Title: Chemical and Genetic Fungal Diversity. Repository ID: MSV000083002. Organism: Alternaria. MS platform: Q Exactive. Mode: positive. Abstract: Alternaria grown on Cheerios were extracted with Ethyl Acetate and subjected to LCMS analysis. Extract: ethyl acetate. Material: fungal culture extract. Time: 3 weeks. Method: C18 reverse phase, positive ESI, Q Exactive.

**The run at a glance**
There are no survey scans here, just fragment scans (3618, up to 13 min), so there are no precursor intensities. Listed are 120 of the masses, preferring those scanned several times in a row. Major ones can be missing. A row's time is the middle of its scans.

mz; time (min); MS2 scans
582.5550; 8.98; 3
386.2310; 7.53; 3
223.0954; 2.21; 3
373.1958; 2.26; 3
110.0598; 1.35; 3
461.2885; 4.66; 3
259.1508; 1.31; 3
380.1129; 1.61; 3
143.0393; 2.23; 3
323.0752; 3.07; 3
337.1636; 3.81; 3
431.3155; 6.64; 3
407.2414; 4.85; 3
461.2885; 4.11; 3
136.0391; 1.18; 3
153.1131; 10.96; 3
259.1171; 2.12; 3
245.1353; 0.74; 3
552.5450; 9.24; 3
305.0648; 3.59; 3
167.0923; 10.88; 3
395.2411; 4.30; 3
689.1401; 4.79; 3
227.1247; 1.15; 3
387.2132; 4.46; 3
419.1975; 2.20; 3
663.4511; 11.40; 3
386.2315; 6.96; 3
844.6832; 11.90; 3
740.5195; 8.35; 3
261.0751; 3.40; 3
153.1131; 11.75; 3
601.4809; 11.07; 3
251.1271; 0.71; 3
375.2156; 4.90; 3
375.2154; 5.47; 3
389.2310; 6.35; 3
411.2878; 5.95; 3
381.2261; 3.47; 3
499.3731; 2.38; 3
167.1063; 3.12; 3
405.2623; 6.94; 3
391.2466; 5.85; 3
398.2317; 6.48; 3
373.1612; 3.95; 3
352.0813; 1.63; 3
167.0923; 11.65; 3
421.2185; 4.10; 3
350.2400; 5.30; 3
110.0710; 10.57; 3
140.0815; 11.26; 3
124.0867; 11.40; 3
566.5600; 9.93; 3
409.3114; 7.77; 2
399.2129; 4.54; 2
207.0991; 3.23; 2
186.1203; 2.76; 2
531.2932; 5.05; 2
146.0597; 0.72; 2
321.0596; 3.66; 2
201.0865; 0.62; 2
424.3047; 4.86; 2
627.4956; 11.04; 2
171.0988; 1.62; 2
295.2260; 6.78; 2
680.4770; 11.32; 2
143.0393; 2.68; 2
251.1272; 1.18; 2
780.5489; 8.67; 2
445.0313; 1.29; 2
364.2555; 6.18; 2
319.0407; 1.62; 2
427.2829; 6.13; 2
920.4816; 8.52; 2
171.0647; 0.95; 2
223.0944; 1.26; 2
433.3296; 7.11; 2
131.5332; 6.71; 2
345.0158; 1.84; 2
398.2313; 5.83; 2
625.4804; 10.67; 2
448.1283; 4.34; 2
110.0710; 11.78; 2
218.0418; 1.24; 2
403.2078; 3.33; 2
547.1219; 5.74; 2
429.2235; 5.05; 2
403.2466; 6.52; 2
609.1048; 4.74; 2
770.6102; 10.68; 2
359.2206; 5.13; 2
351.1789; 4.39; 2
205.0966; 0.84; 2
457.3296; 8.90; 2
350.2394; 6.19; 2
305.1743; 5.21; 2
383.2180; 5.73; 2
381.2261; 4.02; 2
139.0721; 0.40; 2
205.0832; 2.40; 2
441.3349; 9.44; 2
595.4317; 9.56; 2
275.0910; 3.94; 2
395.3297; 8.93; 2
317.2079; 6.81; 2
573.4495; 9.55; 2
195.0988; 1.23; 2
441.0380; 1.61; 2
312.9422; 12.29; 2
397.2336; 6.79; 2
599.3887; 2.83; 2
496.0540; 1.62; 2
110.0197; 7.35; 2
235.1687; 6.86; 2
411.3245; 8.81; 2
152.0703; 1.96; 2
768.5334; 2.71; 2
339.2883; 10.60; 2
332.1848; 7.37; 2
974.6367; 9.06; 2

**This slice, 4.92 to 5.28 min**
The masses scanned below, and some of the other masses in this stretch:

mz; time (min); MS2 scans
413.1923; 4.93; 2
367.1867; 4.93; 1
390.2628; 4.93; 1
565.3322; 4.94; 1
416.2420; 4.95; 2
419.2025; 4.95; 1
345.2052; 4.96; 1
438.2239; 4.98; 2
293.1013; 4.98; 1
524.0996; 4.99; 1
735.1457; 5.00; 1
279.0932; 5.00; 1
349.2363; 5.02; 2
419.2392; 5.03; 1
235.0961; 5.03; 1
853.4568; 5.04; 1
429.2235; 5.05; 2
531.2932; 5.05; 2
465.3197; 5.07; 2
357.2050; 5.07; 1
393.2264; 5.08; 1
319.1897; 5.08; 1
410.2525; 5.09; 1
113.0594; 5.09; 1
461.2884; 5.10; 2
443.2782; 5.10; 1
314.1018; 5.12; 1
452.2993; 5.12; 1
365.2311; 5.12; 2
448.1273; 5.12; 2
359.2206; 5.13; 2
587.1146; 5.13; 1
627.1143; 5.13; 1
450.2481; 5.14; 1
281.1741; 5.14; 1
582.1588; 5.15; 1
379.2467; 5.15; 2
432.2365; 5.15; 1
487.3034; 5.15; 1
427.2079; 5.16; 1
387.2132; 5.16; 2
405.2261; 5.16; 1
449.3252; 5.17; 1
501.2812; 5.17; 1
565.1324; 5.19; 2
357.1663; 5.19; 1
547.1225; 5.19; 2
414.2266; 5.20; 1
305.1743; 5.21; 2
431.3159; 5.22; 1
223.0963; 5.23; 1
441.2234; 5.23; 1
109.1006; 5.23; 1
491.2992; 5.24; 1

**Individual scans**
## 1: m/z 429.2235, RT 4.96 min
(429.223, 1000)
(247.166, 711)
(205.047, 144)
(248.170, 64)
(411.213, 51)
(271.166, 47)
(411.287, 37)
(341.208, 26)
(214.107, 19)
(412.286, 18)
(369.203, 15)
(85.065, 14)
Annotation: Ion C23H34NaO6+, likely [M+Na]+ of C23H34O6; structure open.
Peak assignments: 429.223 C23H34NaO6+ (precursor); 411.213 C23H32NaO5+ (H2O lost); 271.166 C16H24NaO2+; 247.166 C14H24NaO2+; 205.047 C9H10NaO4+

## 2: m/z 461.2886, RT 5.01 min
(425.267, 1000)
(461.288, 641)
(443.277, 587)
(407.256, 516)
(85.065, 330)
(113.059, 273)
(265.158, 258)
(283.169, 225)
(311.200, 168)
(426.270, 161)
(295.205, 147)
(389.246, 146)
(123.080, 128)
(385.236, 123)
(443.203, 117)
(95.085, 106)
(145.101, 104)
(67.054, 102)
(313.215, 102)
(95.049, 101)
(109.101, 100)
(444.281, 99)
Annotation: Ion formula C27H41O6+; adduct and structure open.
Peak assignments: 461.288 C27H41O6+ (precursor); 443.277 C27H39O5+ (H2O lost); 425.267 C27H37O4+ (2 H2O lost); 407.256 C27H35O3+ (3 H2O lost); 389.246 C27H33O2+; 385.236 C24H33O4+ (C3H8O2 lost); 313.215 C21H29O2+; 311.200 C21H27O2+; 295.205 C21H27O+; 283.169 C19H23O2+; 145.101 C11H13+; 123.080 C8H11O+; 113.059 C6H9O2+; 109.101 C8H13+; 95.085 C7H11+; 95.049 C6H7O+; 85.065 C5H9O+; 67.054 C5H7+

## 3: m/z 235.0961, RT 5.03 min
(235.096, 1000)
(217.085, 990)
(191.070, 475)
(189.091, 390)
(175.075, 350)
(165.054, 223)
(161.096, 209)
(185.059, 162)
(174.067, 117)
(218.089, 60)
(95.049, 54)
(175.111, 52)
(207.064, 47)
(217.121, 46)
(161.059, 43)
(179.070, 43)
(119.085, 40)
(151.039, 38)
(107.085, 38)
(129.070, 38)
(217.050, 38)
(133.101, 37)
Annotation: Ion C13H15O4+, likely [M+H]+ of C13H14O4; structure open.
Peak assignments: 235.096 C13H15O4+ (precursor); 217.085 C13H13O3+ (H2O lost); 207.064 C11H11O4+ (C2H4 lost); 191.070 C11H11O3+ (C2H4O lost); 189.091 C12H13O2+ (CH2O2 lost); 185.059 C12H9O2+; 179.070 C10H11O3+ (C3H4O lost); 175.075 C11H11O2+ (C2H4O2 lost); 174.067 C11H10O2+•; 165.054 C9H9O3+ (C4H6O lost); 161.096 C11H13O+ (C2H2O3 lost); 161.059 C10H9O2+ (C3H6O2 lost); 119.085 C9H11+; 95.049 C6H7O+

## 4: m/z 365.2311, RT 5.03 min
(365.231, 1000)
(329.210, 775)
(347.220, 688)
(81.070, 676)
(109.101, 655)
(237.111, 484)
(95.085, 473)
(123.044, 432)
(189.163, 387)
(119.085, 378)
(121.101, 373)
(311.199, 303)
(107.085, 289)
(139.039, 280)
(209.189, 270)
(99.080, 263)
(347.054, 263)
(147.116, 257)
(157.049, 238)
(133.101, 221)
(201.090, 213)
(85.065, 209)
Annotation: Ion formula C21H33O5+; adduct and structure open. Likely class: Prenol lipids.
Peak assignments: 365.231 C21H33O5+ (precursor); 347.220 C21H31O4+ (H2O lost); 329.210 C21H29O3+ (2 H2O lost); 311.199 C21H27O2+ (3 H2O lost); 237.111 C13H17O4+; 209.189 C14H25O+; 189.163 C14H21+; 157.049 C7H9O4+; 147.116 C11H15+; 139.039 C7H7O3+; 133.101 C10H13+; 123.044 C7H7O2+; 119.085 C9H11+; 109.101 C8H13+; 107.085 C8H11+; 99.080 C6H11O+; 95.085 C7H11+; 85.065 C5H9O+; 81.070 C6H9+

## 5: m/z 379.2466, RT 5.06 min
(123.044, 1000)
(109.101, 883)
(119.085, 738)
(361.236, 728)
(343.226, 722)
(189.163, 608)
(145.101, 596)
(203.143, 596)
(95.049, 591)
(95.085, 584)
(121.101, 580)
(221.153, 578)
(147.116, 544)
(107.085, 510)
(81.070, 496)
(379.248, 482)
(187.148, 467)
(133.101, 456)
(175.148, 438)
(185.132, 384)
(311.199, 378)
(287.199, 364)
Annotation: Ion formula C22H35O5+; adduct and structure open. Likely class: Prenol lipids.
Peak assignments: 379.248 C22H35O5+ (precursor); 361.236 C22H33O4+ (H2O lost); 343.226 C22H31O3+ (2 H2O lost); 311.199 C21H27O2+; 287.199 C19H27O2+ (C3H8O3 lost); 221.153 C14H21O2+; 203.143 C14H19O+; 189.163 C14H21+; 187.148 C14H19+; 185.132 C14H17+; 175.148 C13H19+; 147.116 C11H15+; 145.101 C11H13+; 133.101 C10H13+; 123.044 C7H7O2+; 119.085 C9H11+; 109.101 C8H13+; 107.085 C8H11+; 95.085 C7H11+; 95.049 C6H7O+; 81.070 C6H9+

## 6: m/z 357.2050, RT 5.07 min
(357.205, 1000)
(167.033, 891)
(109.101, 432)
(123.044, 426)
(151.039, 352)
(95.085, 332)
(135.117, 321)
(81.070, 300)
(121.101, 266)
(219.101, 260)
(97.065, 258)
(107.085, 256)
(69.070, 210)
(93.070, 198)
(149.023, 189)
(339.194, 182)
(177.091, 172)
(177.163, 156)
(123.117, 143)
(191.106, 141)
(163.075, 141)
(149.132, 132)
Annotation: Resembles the [M+H-H2O]+ spectrum of 4-hydroxy-3-[(2E,6E)-4-hydroxy-3,7,11-trimethyldodeca-2,6,10-trienyl]benzoic acid (CC(C)=CCCC(C)=CCC(O)C(C)=CCc1cc(C(=O)O)ccc1O, m/z 341.2111); the precursor differs by +O. Ion formula C22H29O4+. Treat the relationship as a lead only.
Peak assignments: 357.205 C22H29O4+ (precursor); 191.106 C12H15O2+; 177.163 C13H21+; 177.091 C11H13O2+; 167.033 C8H7O4+; 163.075 C10H11O2+; 151.039 C8H7O3+; 149.132 C11H17+; 135.117 C10H15+; 123.117 C9H15+; 109.101 C8H13+; 107.085 C8H11+; 97.065 C6H9O+; 95.085 C7H11+; 93.070 C7H9+; 81.070 C6H9+; 69.070 C5H9+

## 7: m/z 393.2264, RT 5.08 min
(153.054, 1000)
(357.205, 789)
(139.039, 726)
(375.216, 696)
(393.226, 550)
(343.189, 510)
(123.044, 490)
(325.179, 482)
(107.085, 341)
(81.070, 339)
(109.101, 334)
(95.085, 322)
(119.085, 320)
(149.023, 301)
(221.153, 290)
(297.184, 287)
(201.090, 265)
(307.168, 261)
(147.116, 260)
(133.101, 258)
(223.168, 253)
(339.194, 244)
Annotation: Ion formula C22H33O6+; adduct and structure open.
Peak assignments: 393.226 C22H33O6+ (precursor); 375.216 C22H31O5+ (H2O lost); 357.205 C22H29O4+ (2 H2O lost); 343.189 C21H27O4+; 339.194 C22H27O3+ (3 H2O lost); 325.179 C21H25O3+; 307.168 C21H23O2+; 297.184 C20H25O2+; 223.168 C14H23O2+; 221.153 C14H21O2+; 201.090 C13H13O2+; 153.054 C8H9O3+; 149.023 C8H5O3+; 147.116 C11H15+; 139.039 C7H7O3+; 133.101 C10H13+; 123.044 C7H7O2+; 119.085 C9H11+; 109.101 C8H13+; 107.085 C8H11+; 95.085 C7H11+; 81.070 C6H9+

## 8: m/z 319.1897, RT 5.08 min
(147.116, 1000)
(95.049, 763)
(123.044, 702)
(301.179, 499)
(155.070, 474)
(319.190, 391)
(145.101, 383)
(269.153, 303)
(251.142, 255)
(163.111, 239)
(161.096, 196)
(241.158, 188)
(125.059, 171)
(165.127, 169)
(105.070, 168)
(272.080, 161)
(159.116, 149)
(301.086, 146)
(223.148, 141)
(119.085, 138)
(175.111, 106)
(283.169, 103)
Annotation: Ion formula C19H27O4+; adduct and structure open.
Peak assignments: 319.190 C19H27O4+ (precursor); 301.179 C19H25O3+ (H2O lost); 283.169 C19H23O2+ (2 H2O lost); 269.153 C18H21O2+; 251.142 C18H19O+; 241.158 C17H21O+ (C2H6O3 lost); 223.148 C17H19+; 175.111 C12H15O+; 165.127 C11H17O+; 163.111 C11H15O+; 161.096 C11H13O+; 159.116 C12H15+; 155.070 C8H11O3+; 147.116 C11H15+; 145.101 C11H13+; 125.059 C7H9O2+; 123.044 C7H7O2+; 119.085 C9H11+; 105.070 C8H9+; 95.049 C6H7O+

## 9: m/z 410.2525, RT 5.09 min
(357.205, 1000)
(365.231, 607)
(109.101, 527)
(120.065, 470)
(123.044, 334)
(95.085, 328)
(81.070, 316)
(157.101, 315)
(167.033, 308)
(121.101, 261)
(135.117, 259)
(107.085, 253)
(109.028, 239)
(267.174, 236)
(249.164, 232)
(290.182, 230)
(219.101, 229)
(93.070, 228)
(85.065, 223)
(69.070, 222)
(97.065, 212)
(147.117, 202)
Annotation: Ion formula C22H36NO6+; adduct and structure open. Likely class: Prenol lipids.
Peak assignments: 365.231 C21H33O5+ (CH3NO lost); 357.205 C22H29O4+ (2 H2O + NH3 lost); 267.174 C19H23O+; 249.164 C19H21+; 219.101 C13H15O3+; 167.033 C8H7O4+; 157.101 C12H13+; 147.117 C11H15+; 135.117 C10H15+; 123.044 C7H7O2+; 109.101 C8H13+; 109.028 C6H5O2+; 107.085 C8H11+; 97.065 C6H9O+; 95.085 C7H11+; 93.070 C7H9+; 85.065 C5H9O+; 81.070 C6H9+; 69.070 C5H9+

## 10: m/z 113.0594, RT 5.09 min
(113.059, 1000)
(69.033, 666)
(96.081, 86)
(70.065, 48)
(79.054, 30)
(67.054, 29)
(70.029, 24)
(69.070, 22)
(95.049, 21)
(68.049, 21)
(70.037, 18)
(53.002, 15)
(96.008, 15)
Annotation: Ion formula C6H9O2+; adduct and structure open.
Peak assignments: 113.059 C6H9O2+ (precursor); 69.033 C4H5O+ (C2H4O lost); 67.054 C5H7+ (CH2O2 lost)
Candidates for C6H10O3 [M+H-H2O]+, with the chance of each: (Hydroxyethyl)methacrylate, C=C(C)C(=O)OCCO: 0.39; other: 0.61

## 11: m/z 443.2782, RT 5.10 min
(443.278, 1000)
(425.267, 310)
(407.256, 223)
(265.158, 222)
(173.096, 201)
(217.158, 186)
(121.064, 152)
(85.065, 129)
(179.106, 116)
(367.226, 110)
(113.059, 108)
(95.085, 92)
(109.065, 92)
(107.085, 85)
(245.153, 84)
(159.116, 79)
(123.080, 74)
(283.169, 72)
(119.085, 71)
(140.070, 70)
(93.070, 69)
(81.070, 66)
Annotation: Ion formula C27H39O5+; adduct and structure open.
Peak assignments: 443.278 C27H39O5+ (precursor); 425.267 C27H37O4+ (H2O lost); 407.256 C27H35O3+ (2 H2O lost); 367.226 C24H31O3+ (C3H8O2 lost); 283.169 C19H23O2+; 265.158 C19H21O+; 245.153 C16H21O2+; 217.158 C15H21O+; 179.106 C11H15O2+; 173.096 C12H13O+; 159.116 C12H15+; 123.080 C8H11O+; 121.064 C8H9O+; 119.085 C9H11+; 113.059 C6H9O2+; 109.065 C7H9O+; 107.085 C8H11+; 95.085 C7H11+; 93.070 C7H9+; 85.065 C5H9O+; 81.070 C6H9+

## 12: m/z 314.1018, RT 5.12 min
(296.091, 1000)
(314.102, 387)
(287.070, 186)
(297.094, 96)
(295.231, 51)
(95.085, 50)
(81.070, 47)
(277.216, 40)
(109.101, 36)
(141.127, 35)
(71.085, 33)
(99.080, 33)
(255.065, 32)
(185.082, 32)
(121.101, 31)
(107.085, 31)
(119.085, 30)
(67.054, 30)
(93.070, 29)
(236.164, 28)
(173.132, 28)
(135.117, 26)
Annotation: Ion C17H16NO5+, likely [M+H]+ of C17H15NO5; structure open.
Peak assignments: 314.102 C17H16NO5+ (precursor); 296.091 C17H14NO4+ (H2O lost); 95.085 C7H11+; 81.070 C6H9+

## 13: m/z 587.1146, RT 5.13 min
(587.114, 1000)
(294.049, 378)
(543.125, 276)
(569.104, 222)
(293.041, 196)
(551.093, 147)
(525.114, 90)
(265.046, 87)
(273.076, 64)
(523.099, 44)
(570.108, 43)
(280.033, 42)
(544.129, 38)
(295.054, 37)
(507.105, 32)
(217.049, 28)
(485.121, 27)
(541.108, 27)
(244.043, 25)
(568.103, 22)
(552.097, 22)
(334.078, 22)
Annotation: Ion C29H24NaO12+, likely [M+Na]+ of C29H24O12; structure open.
Peak assignments: 587.114 C29H24NaO12+ (precursor); 569.104 C29H22NaO11+ (H2O lost); 543.125 C28H24NaO10+ (CO2 lost); 541.108 C28H22NaO10+ (CH2O2 lost); 525.114 C28H22NaO9+ (CH2O3 lost); 523.099 C28H20NaO9+ (CH2O2 + H2O lost); 507.105 C28H20NaO8+ (CH4O4 lost); 485.121 C28H21O8+; 294.049 C15H11NaO5+•; 293.041 C15H10NaO5+; 280.033 C14H9NaO5+•; 273.076 C15H13O5+; 265.046 C14H10NaO4+; 217.049 C12H9O4+

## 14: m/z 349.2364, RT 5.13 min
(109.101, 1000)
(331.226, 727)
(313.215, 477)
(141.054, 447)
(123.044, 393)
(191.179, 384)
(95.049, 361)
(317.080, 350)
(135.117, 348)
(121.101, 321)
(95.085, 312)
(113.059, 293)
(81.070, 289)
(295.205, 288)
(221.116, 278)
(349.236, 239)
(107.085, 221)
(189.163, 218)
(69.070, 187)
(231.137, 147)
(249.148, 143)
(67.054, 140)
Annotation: Ion formula C21H33O4+; adduct and structure open. Likely class: Prenol lipids.
Peak assignments: 349.236 C21H33O4+ (precursor); 331.226 C21H31O3+ (H2O lost); 313.215 C21H29O2+ (2 H2O lost); 295.205 C21H27O+ (3 H2O lost); 249.148 C15H21O3+; 231.137 C15H19O2+; 221.116 C13H17O3+; 191.179 C14H23+; 189.163 C14H21+; 141.054 C7H9O3+; 135.117 C10H15+; 123.044 C7H7O2+; 113.059 C6H9O2+; 109.101 C8H13+; 107.085 C8H11+; 95.085 C7H11+; 95.049 C6H7O+; 81.070 C6H9+; 69.070 C5H9+; 67.054 C5H7+

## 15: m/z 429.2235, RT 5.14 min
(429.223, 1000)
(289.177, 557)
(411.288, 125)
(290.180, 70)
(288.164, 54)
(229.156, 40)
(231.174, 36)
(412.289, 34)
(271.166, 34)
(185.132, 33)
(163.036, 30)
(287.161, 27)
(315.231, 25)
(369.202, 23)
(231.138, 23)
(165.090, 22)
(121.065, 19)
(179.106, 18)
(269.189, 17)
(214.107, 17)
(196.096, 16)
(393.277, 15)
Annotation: Ion C23H34NaO6+, likely [M+Na]+ of C23H34O6; structure open.
Peak assignments: 429.223 C23H34NaO6+ (precursor); 369.202 C21H30NaO4+ (C2H4O2 lost); 315.231 C21H31O2+; 289.177 C16H26NaO3+; 287.161 C16H24NaO3+; 271.166 C16H24NaO2+; 231.174 C16H23O+; 231.138 C15H19O2+; 229.156 C14H22NaO+; 185.132 C14H17+; 163.036 C7H8NaO3+

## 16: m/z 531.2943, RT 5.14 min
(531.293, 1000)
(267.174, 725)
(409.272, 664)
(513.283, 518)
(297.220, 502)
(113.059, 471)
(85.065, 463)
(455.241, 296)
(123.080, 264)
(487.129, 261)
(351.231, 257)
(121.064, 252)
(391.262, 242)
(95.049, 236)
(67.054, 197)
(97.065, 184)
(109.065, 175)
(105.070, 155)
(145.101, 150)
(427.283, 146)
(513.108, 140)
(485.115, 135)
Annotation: Ion formula C30H43O8+; adduct and structure open.
Peak assignments: 531.293 C30H43O8+ (precursor); 513.283 C30H41O7+ (H2O lost); 455.241 C27H35O6+ (C3H8O2 lost); 427.283 C27H39O4+; 409.272 C27H37O3+; 391.262 C27H35O2+; 351.231 C24H31O2+; 297.220 C21H29O+; 267.174 C19H23O+; 145.101 C11H13+; 123.080 C8H11O+; 121.064 C8H9O+; 113.059 C6H9O2+; 109.065 C7H9O+; 105.070 C8H9+; 97.065 C6H9O+; 95.049 C6H7O+; 85.065 C5H9O+; 67.054 C5H7+

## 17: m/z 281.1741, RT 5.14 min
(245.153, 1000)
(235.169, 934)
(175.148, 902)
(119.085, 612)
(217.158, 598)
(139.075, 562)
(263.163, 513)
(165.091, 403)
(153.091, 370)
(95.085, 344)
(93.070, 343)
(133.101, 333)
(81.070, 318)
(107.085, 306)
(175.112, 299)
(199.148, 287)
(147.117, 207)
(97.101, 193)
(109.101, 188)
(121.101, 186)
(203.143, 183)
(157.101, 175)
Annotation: Ion C16H25O4+, likely [M+H]+ of C16H24O4; structure open.
Peak assignments: 263.163 C16H23O3+ (H2O lost); 245.153 C16H21O2+ (2 H2O lost); 235.169 C15H23O2+ (CH2O2 lost); 217.158 C15H21O+ (CH2O2 + H2O lost); 203.143 C14H19O+ (C2H6O3 lost); 199.148 C15H19+; 175.148 C13H19+; 175.112 C12H15O+; 165.091 C10H13O2+; 153.091 C9H13O2+; 147.117 C11H15+; 139.075 C8H11O2+; 133.101 C10H13+; 119.085 C9H11+; 109.101 C8H13+; 107.085 C8H11+; 97.101 C7H13+; 95.085 C7H11+; 93.070 C7H9+; 81.070 C6H9+
Candidates for C16H24O4 [M+H]+, with the chance of each: CC1CCCC=CC2CC(O)CC2C(O)C=CC(=O)O1: 0.24; CC12CCC3C(C)(C(=O)O)CCCC3(C)C1CC(=O)O2: 0.03; other: 0.73

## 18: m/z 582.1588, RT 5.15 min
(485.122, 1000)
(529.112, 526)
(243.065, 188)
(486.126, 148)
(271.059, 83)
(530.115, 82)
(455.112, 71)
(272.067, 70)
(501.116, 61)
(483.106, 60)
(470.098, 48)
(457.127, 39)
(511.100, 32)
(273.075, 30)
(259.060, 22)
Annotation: Appears at about the same time as scan 13, and together they fit one molecule, C29H24O12, as [M+Na]+ there and [M+NH4]+ here. So this ion is probably C29H28NO12+.
Peak assignments: 529.112 C29H21O10+ (2 H2O + NH3 lost); 501.116 C28H21O9+; 485.122 C28H21O8+; 483.106 C28H19O8+; 455.112 C27H19O7+; 271.059 C15H11O5+; 243.065 C14H11O4+

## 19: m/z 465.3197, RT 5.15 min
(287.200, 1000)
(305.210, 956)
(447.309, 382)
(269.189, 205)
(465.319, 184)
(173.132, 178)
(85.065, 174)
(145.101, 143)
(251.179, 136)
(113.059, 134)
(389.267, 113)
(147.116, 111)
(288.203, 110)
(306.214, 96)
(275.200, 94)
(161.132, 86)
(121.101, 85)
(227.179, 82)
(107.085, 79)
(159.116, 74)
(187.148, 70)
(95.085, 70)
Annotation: Ion formula C27H45O6+; adduct and structure open. Likely class: Steroids and steroid derivatives.
Peak assignments: 465.319 C27H45O6+ (precursor); 447.309 C27H43O5+ (H2O lost); 389.267 C24H37O4+ (C3H8O2 lost); 305.210 C19H29O3+; 287.200 C19H27O2+; 275.200 C18H27O2+; 251.179 C19H23+; 227.179 C17H23+; 187.148 C14H19+; 173.132 C13H17+; 161.132 C12H17+; 159.116 C12H15+; 147.116 C11H15+; 145.101 C11H13+; 113.059 C6H9O2+; 107.085 C8H11+; 95.085 C7H11+; 85.065 C5H9O+

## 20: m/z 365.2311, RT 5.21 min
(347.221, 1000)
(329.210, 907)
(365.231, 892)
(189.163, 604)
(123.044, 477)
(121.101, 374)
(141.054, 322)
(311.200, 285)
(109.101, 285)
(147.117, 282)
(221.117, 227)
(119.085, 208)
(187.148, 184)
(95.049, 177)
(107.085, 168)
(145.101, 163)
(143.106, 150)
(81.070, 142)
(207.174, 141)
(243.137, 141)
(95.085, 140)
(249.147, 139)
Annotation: Ion C21H33O5+, likely [M+H]+ of C21H32O5; structure open.
Peak assignments: 365.231 C21H33O5+ (precursor); 347.221 C21H31O4+ (H2O lost); 329.210 C21H29O3+ (2 H2O lost); 311.200 C21H27O2+ (3 H2O lost); 249.147 C15H21O3+; 221.117 C13H17O3+; 207.174 C14H23O+; 189.163 C14H21+; 187.148 C14H19+; 147.117 C11H15+; 145.101 C11H13+; 143.106 C8H15O2+; 141.054 C7H9O3+; 123.044 C7H7O2+; 119.085 C9H11+; 109.101 C8H13+; 107.085 C8H11+; 95.085 C7H11+; 95.049 C6H7O+; 81.070 C6H9+

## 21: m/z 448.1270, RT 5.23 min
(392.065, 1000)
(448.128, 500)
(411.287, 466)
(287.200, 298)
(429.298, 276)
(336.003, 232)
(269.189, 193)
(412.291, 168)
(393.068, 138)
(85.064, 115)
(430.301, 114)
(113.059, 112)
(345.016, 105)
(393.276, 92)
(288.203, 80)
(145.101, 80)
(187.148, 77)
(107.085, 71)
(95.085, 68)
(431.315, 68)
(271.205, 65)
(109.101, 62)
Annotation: Mass differences fit C4H8 to 392.065. By mass alone: 145.101 C11H13+, 113.059 C6H9O2+, 109.101 C8H13+, 107.085 C8H11+, 95.085 C7H11+.

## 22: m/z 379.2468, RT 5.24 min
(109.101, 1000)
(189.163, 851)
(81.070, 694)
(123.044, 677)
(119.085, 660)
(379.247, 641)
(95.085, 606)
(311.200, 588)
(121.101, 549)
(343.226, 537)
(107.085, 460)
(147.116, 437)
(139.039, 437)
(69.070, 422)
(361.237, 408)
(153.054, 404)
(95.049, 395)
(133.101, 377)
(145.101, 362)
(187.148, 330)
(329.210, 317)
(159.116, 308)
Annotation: Ion formula C22H35O5+; adduct and structure open. Likely class: Prenol lipids.
Peak assignments: 379.247 C22H35O5+ (precursor); 361.237 C22H33O4+ (H2O lost); 343.226 C22H31O3+ (2 H2O lost); 329.210 C21H29O3+; 311.200 C21H27O2+; 189.163 C14H21+; 187.148 C14H19+; 159.116 C12H15+; 153.054 C8H9O3+; 147.116 C11H15+; 145.101 C11H13+; 139.039 C7H7O3+; 133.101 C10H13+; 123.044 C7H7O2+; 119.085 C9H11+; 109.101 C8H13+; 107.085 C8H11+; 95.085 C7H11+; 95.049 C6H7O+; 81.070 C6H9+; 69.070 C5H9+

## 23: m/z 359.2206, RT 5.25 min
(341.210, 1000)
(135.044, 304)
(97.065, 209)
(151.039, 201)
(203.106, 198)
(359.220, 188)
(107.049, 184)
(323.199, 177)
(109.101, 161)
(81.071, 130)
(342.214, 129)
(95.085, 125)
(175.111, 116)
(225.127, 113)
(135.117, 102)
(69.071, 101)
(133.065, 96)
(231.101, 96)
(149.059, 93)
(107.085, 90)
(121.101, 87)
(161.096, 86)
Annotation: Ion formula C22H31O4+; adduct and structure open.
Peak assignments: 359.220 C22H31O4+ (precursor); 341.210 C22H29O3+ (H2O lost); 323.199 C22H27O2+ (2 H2O lost); 231.101 C14H15O3+; 225.127 C16H17O+; 203.106 C13H15O2+; 175.111 C12H15O+; 161.096 C11H13O+; 151.039 C8H7O3+; 149.059 C9H9O2+; 135.117 C10H15+; 135.044 C8H7O2+; 133.065 C9H9O+; 109.101 C8H13+; 107.085 C8H11+; 107.049 C7H7O+; 97.065 C6H9O+; 95.085 C7H11+; 81.071 C6H9+; 69.071 C5H9+

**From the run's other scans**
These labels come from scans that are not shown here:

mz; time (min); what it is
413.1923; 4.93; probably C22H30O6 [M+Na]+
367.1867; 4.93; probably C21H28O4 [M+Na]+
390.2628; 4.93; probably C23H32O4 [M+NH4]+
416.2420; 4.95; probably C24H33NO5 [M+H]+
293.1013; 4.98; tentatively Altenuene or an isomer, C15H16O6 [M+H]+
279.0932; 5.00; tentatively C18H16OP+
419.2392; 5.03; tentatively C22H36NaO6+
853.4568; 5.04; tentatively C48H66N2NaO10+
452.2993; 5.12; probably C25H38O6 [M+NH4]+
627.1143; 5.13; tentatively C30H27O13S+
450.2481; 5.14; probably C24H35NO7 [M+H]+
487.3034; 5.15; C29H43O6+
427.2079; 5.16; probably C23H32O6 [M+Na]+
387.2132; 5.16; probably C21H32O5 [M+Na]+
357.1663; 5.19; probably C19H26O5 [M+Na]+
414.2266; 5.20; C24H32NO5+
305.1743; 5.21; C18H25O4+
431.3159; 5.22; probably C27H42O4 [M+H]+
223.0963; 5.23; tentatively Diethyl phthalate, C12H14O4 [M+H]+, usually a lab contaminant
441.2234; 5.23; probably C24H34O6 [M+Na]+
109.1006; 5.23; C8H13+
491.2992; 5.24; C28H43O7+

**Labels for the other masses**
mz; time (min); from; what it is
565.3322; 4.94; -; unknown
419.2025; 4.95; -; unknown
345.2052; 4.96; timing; probably [M+H]+ of the molecule that gives 367.1867 (C21H28O4)
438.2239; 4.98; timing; probably [M+Na]+ of the molecule that gives 416.2420 (C24H33NO5)
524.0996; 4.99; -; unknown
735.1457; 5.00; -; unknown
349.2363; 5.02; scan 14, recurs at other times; C21H33O4+ (perhaps background, or a peak's tail)
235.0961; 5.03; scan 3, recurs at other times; probably C13H14O4 [M+H]+ (perhaps background, or a peak's tail)
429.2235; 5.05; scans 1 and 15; probably C23H34O6 [M+Na]+
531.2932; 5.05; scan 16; C30H43O8+
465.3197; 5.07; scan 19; C27H45O6+
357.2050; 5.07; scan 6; C22H29O4+
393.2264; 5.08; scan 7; C22H33O6+
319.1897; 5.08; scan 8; C19H27O4+
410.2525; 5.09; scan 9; C22H36NO6+
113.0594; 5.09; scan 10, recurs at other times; C6H9O2+ (perhaps background, or a peak's tail)
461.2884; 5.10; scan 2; C27H41O6+
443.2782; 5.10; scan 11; C27H39O5+
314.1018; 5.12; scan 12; probably C17H15NO5 [M+H]+
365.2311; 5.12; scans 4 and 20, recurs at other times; probably C21H32O5 [M+H]+ (perhaps background, or a peak's tail)
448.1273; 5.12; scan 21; unknown
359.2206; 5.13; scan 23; C22H31O4+
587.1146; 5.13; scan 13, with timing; probably [M+Na]+ of the molecule that gives 582.1588 (C29H24O12)
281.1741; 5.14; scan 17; probably C16H24O4 [M+H]+
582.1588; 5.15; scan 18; probably C29H24O12 [M+NH4]+
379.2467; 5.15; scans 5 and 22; C22H35O5+
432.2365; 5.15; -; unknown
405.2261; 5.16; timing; probably [M+H]+ of the molecule that gives 427.2079 (C23H32O6)
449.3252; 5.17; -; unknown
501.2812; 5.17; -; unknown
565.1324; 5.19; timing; probably [M+H]+ of the molecule that gives 582.1588 (C29H24O12)
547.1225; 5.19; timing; probably [M+H-H2O]+ of the molecule that gives 582.1588 (C29H24O12)

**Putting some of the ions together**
- At 4.93 min, 2 masses probably come from one molecule, C21H28O4: 367.1867 [M+Na]+ and 345.2052 [M+H]+.
- At 4.95 min, 2 masses probably come from one molecule, C24H33NO5: 416.2420 [M+H]+ and 438.2239 [M+Na]+.
- At 5.15 min, 4 masses probably come from one molecule, C29H24O12: 582.1588 [M+NH4]+, 565.1324 [M+H]+, 587.1146 [M+Na]+ and 547.1225 [M+H-H2O]+.
- At 5.16 min, 2 masses probably come from one molecule, C23H32O6: 427.2079 [M+Na]+ and 405.2261 [M+H]+.